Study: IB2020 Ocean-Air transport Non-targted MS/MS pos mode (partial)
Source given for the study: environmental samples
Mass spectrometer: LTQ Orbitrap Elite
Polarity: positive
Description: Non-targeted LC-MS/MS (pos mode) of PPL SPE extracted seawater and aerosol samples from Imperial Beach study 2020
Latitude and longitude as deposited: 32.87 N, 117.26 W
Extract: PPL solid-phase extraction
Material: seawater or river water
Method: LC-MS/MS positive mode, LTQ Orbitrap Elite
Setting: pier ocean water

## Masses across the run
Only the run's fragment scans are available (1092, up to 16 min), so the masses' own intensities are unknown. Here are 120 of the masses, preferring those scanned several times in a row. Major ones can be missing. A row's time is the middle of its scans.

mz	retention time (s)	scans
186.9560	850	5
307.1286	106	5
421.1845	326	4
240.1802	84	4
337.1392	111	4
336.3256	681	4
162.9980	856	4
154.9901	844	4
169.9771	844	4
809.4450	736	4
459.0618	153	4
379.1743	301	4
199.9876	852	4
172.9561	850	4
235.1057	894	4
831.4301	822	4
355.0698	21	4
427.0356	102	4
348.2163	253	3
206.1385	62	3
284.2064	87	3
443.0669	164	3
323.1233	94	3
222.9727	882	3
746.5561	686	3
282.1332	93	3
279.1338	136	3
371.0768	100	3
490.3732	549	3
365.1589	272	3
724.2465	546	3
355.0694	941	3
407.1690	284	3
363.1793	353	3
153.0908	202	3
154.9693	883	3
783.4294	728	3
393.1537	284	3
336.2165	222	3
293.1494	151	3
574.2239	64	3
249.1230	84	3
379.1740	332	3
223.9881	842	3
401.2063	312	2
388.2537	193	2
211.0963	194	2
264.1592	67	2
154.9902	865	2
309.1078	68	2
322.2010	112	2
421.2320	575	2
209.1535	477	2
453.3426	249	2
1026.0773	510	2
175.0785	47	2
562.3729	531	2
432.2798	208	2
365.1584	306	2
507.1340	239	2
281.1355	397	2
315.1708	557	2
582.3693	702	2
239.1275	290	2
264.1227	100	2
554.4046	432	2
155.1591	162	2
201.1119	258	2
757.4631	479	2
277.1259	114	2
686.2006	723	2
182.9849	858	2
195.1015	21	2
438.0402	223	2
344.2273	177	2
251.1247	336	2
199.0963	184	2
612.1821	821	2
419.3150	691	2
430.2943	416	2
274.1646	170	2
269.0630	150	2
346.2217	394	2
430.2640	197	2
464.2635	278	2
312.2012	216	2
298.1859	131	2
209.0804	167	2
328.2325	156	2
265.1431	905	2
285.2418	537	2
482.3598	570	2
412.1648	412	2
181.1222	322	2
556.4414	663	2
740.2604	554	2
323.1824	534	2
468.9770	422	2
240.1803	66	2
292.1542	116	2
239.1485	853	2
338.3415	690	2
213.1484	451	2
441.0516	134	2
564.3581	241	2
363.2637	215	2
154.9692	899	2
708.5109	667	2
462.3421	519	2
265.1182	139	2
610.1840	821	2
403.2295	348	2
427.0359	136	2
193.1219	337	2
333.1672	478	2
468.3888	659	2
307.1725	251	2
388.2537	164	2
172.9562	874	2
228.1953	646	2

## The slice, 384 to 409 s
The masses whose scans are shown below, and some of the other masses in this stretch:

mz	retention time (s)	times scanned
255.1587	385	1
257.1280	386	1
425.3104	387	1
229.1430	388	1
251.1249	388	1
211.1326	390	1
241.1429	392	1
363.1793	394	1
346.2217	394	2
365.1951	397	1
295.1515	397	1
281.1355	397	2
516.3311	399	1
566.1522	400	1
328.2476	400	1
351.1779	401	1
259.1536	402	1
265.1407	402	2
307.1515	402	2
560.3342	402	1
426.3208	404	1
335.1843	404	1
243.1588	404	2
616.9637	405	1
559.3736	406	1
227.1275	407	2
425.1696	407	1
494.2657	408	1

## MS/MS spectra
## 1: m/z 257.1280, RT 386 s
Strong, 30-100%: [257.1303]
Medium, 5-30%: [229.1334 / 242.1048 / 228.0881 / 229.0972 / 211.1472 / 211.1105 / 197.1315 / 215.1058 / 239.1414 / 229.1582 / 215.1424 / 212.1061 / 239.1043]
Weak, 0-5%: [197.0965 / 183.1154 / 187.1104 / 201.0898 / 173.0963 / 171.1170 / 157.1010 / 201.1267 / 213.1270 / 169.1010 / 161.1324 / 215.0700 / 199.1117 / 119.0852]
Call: Ion formula C15H17N2O2+; adduct and structure open. A better scan would help confirm this.

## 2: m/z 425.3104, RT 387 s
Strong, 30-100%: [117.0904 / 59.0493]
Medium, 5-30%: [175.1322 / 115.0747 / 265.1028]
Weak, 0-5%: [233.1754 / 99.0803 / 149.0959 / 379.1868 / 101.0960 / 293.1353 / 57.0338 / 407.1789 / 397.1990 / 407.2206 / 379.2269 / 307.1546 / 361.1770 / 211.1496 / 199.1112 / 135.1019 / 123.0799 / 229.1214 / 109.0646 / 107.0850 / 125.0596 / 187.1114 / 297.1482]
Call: Formula C21H44O8, ion [M+H]+. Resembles PPG (7) (CC(O)COC(C)COC(C)COC(C)COC(C)COC(C)COC(C)CO) but not peak for peak; possibly an isomer. (Organic oxygen compounds / Organooxygen compounds).
Annotated peaks:
  57.0338 = C3H5O+
  59.0493 = C3H7O+
  99.0803 = C6H11O+
  115.0747 = C6H11O2+
  117.0904 = C6H13O2+
  123.0799 = C8H11O+
  175.1322 = C9H19O3+

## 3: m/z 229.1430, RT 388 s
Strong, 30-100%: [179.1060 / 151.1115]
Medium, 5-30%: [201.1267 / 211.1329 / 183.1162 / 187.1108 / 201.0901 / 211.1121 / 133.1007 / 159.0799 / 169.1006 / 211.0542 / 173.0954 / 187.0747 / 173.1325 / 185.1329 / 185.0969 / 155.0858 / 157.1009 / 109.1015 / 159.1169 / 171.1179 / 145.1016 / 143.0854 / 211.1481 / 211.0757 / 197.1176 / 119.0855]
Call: Ion formula C12H21O4+; adduct and structure open. Another ion of the same compound would help confirm this.

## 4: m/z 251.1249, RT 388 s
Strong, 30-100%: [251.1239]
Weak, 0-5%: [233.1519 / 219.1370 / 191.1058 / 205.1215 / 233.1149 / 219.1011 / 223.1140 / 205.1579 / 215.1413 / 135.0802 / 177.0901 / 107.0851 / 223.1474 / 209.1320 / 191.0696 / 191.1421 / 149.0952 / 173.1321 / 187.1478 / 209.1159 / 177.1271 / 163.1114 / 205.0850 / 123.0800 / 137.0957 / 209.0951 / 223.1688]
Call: Ion formula C12H20NaO4+; adduct and structure open. Another ion of the same compound would help confirm this.

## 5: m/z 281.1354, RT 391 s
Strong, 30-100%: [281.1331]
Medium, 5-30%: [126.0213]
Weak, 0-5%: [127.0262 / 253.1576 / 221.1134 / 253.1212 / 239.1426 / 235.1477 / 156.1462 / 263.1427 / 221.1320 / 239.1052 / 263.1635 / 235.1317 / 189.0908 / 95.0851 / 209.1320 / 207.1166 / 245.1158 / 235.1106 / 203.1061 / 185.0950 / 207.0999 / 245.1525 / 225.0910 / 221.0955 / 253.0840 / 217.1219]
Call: Ion formula probably C13H22NaO5+. Another ion of the same compound would help confirm this.

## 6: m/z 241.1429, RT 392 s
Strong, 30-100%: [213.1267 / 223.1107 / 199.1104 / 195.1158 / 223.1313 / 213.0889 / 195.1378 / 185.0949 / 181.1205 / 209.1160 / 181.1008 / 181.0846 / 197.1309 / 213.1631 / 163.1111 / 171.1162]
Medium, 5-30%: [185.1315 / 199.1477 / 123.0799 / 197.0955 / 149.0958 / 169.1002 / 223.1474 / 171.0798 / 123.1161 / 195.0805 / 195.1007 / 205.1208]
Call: Ion formula probably C13H21O4+. A better scan would help confirm this.

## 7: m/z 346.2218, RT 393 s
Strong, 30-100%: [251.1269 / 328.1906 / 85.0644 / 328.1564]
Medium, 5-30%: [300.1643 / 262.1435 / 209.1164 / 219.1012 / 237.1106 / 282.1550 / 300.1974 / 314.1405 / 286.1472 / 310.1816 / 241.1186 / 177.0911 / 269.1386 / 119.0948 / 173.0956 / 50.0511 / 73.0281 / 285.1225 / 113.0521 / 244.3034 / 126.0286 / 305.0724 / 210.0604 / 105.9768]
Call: Ion formula probably C17H32NO6+. Another ion of the same compound would help confirm this.

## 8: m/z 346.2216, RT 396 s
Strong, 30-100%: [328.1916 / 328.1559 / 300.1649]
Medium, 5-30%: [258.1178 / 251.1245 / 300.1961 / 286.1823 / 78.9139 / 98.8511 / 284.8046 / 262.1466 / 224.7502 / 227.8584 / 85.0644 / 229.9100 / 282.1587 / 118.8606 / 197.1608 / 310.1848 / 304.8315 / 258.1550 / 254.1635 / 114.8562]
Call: Ion formula probably C17H32NO6+. Another ion of the same compound would help confirm this.

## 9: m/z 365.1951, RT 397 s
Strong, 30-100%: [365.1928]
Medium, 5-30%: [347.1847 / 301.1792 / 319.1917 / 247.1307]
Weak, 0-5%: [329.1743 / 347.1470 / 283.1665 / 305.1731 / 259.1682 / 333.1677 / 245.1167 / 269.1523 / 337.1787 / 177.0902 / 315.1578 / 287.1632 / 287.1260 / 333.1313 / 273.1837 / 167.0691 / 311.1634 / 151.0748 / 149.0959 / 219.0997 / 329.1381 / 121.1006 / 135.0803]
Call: C20H29O6+; most likely C20H28O6 as [M+H]+. No structure assigned. Estimated probability 0.84.
Annotated peaks:
  121.1006 = C9H13+
  135.0803 = C9H11O+
  149.0959 = C10H13O+
  151.0748 = C9H11O2+
  167.0691 = C9H11O3+
  177.0902 = C11H13O2+
  219.0997 = C13H15O3+
  245.1167 = C15H17O3+
  247.1307 = C15H19O3+
  259.1682 = C17H23O2+
  269.1523 = C18H21O2+
  273.1837 = C18H25O2+ (loss of C2H4O4)
  287.1260 = C17H19O4+
  287.1632 = C18H23O3+ (loss of C2H6O3)
  301.1792 = C19H25O3+ (loss of CH2O2 + H2O)
  305.1731 = C18H25O4+ (loss of C2H4O2)
  311.1634 = C20H23O3+ (loss of 3 H2O)
  315.1578 = C19H23O4+
  329.1743 = C20H25O4+ (loss of 2 H2O)
  333.1677 = C19H25O5+ (loss of CH4O)
  347.1847 = C20H27O5+ (loss of H2O)
  365.1928 = C20H29O6+ (precursor)

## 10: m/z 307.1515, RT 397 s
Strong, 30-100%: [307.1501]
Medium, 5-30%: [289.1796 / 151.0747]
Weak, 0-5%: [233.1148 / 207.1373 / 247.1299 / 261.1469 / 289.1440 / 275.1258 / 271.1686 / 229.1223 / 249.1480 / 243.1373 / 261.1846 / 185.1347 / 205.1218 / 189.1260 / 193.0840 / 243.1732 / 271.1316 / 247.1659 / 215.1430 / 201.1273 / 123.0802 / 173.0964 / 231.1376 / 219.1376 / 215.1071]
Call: Ion formula C15H24NaO5+; adduct and structure open. Another ion of the same compound would help confirm this.

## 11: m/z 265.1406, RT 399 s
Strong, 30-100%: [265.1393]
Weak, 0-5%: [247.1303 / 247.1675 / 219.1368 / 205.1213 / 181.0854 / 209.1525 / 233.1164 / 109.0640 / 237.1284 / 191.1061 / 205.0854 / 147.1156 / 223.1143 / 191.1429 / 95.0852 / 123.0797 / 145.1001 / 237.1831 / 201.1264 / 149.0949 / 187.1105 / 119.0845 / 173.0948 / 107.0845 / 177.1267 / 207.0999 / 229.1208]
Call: Ion formula probably C13H22NaO4+. This spectrum alone may not be enough to confirm it. Estimated probability 0.62.
Annotated peaks:
  95.0852 = C7H11+
  107.0845 = C8H11+
  109.0640 = C7H9O+
  119.0845 = C9H11+
  123.0797 = C8H11O+
  145.1001 = C11H13+
  147.1156 = C11H15+
  149.0949 = C10H13O+
  173.0948 = C12H13O+
  177.1267 = C12H17O+
  181.0854 = C10H13O3+
  187.1105 = C13H15O+
  191.1061 = C12H15O2+
  191.1429 = C13H19O+
  205.1213 = C13H17O2+
  265.1393 = C13H22NaO4+ (precursor)

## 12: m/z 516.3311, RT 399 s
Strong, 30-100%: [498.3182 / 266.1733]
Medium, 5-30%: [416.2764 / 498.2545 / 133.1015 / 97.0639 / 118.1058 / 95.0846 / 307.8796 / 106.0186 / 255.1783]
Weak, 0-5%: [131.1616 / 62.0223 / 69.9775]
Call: Ion formula probably C30H46NO6+. Estimated probability 0.68.
Annotated peaks:
  95.0846 = C7H11+
  97.0639 = C6H9O+
  266.1733 = C15H24NO3+
  416.2764 = C25H38NO4+
  498.3182 = C30H44NO5+ (loss of H2O)

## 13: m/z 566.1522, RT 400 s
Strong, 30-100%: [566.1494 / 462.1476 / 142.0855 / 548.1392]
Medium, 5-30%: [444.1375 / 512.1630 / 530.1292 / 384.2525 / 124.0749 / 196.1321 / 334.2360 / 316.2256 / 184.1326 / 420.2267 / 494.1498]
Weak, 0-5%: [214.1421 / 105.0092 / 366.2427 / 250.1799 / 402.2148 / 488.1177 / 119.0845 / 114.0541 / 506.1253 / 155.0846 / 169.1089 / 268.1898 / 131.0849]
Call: Mass differences fit H2O to 548.1392, 2 H2O to 530.1292. Fragments with one fitting formula: 142.0855 C7H12NO2+, 124.0749 C7H10NO+.

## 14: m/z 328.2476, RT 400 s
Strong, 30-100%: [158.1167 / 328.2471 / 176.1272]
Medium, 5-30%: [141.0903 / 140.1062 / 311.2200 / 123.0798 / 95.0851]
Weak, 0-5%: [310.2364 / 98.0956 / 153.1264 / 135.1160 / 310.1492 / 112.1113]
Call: [M+H]+ of C18H33NO4; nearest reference C1(CC(C)C)NC(=O)CCCCCCCC(C)OC(=O)CC1O, or a close isomer.
Annotated peaks:
  112.1113 = C7H14N+
  123.0798 = C8H11O+
  135.1160 = C10H15+
  140.1062 = C8H14NO+
  158.1167 = C8H16NO2+
  176.1272 = C8H18NO3+
  310.2364 = C18H32NO3+ (loss of H2O)
  328.2471 = C18H34NO4+ (precursor)

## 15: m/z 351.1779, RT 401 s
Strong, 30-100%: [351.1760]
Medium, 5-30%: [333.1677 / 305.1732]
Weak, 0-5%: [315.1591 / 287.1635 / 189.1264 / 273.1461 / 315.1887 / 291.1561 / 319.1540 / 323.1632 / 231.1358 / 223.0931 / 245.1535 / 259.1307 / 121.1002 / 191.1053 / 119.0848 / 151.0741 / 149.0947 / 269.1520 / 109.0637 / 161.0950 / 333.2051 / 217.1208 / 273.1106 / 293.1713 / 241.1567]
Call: Ion formula probably C17H28NaO6+. A better scan would help confirm this. Estimated probability 0.73.
Annotated peaks:
  109.0637 = C7H9O+
  119.0848 = C9H11+
  121.1002 = C9H13+
  149.0947 = C10H13O+
  151.0741 = C9H11O2+
  161.0950 = C11H13O+
  189.1264 = C13H17O+
  191.1053 = C12H15O2+
  217.1208 = C14H17O2+
  223.0931 = C10H16NaO4+
  231.1358 = C15H19O2+
  259.1307 = C16H19O3+
  273.1461 = C17H21O3+
  291.1561 = C15H24NaO4+ (loss of C2H4O2)
  293.1713 = C15H26NaO4+ (loss of C2H2O2)
  351.1760 = C17H28NaO6+ (precursor)

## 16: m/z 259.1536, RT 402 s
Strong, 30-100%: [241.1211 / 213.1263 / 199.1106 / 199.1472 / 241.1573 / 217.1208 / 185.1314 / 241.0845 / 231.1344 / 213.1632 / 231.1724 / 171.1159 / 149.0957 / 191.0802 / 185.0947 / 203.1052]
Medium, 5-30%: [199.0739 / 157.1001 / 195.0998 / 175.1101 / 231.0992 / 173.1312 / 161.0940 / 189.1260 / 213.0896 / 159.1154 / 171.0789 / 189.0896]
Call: Ion formula probably C13H23O5+. A better scan would help confirm this.

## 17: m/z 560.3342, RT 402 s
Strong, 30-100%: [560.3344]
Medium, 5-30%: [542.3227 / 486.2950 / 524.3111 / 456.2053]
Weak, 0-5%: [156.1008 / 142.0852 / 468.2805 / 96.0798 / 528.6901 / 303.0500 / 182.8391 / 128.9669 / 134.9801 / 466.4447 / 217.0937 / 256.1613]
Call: Tentative formulas, best first: C28H51NO8P+ 0.88; C33H47NNaO5+ 0.10. If right, neutral C28H50NO8P, [M+H]+. Under C28H51NO8P+: assigned product ions: 542.3227 C28H49NO7P+, 524.3111 C28H47NO6P+, 486.2950 C25H45NO6P+, 156.1008 C8H14NO2+, 142.0852 C7H12NO2+, 96.0798 C6H10N+. Mass differences fit H2O to 542.3227, 2 H2O to 524.3111.

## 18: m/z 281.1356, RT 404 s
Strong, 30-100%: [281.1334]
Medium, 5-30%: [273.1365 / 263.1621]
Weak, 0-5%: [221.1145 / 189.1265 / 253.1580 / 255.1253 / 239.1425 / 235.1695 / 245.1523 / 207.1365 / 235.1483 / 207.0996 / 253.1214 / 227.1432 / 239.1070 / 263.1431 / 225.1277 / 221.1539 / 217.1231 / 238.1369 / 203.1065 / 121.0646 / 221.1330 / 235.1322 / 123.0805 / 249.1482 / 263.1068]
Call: Mass differences fit C2H4O2 to 221.1145.

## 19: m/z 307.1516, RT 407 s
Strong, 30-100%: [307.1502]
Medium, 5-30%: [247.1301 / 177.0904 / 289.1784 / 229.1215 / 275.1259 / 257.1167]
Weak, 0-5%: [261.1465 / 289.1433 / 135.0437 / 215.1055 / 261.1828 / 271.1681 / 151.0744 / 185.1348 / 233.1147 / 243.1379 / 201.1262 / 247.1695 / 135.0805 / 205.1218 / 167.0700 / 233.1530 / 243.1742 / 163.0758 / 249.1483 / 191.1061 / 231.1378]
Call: Ion formula probably C15H24NaO5+. Estimated probability 0.83.
Annotated peaks:
  135.0437 = C8H7O2+
  135.0805 = C9H11O+
  151.0744 = C9H11O2+
  167.0700 = C9H11O3+
  177.0904 = C11H13O2+
  191.1061 = C12H15O2+
  201.1262 = C14H17O+
  205.1218 = C13H17O2+
  215.1055 = C14H15O2+
  229.1215 = C15H17O2+
  231.1378 = C15H19O2+
  233.1530 = C15H21O2+
  247.1301 = C13H20NaO3+ (loss of C2H4O2)
  307.1502 = C15H24NaO5+ (precursor)

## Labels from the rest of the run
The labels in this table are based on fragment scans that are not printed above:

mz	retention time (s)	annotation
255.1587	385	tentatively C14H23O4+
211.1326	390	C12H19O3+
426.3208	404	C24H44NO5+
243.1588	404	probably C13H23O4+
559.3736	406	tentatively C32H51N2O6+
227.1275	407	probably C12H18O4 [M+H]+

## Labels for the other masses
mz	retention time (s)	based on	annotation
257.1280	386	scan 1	probably C15H17N2O2+
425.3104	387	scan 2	tentatively PPG (7) or an isomer, C21H44O8 [M+H]+, usually a lab contaminant
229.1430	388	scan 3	probably C12H21O4+
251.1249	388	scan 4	probably C12H20NaO4+
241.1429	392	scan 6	tentatively C13H21O4+
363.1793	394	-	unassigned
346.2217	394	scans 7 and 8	tentatively C17H32NO6+
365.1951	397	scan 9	probably C20H28O6 [M+H]+
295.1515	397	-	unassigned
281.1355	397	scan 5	tentatively C13H22NaO5+
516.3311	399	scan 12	tentatively C30H46NO6+
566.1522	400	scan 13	unassigned
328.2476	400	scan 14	tentatively CC(C)CC1NC(=O)CCCCCCCC(C)OC(=O)CC1O or an isomer, C18H33NO4 [M+H]+
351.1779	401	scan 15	tentatively C17H28NaO6+
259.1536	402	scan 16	tentatively C13H23O5+
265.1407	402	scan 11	tentatively C13H22NaO4+
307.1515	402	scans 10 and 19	probably C15H24NaO5+
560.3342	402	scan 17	unassigned
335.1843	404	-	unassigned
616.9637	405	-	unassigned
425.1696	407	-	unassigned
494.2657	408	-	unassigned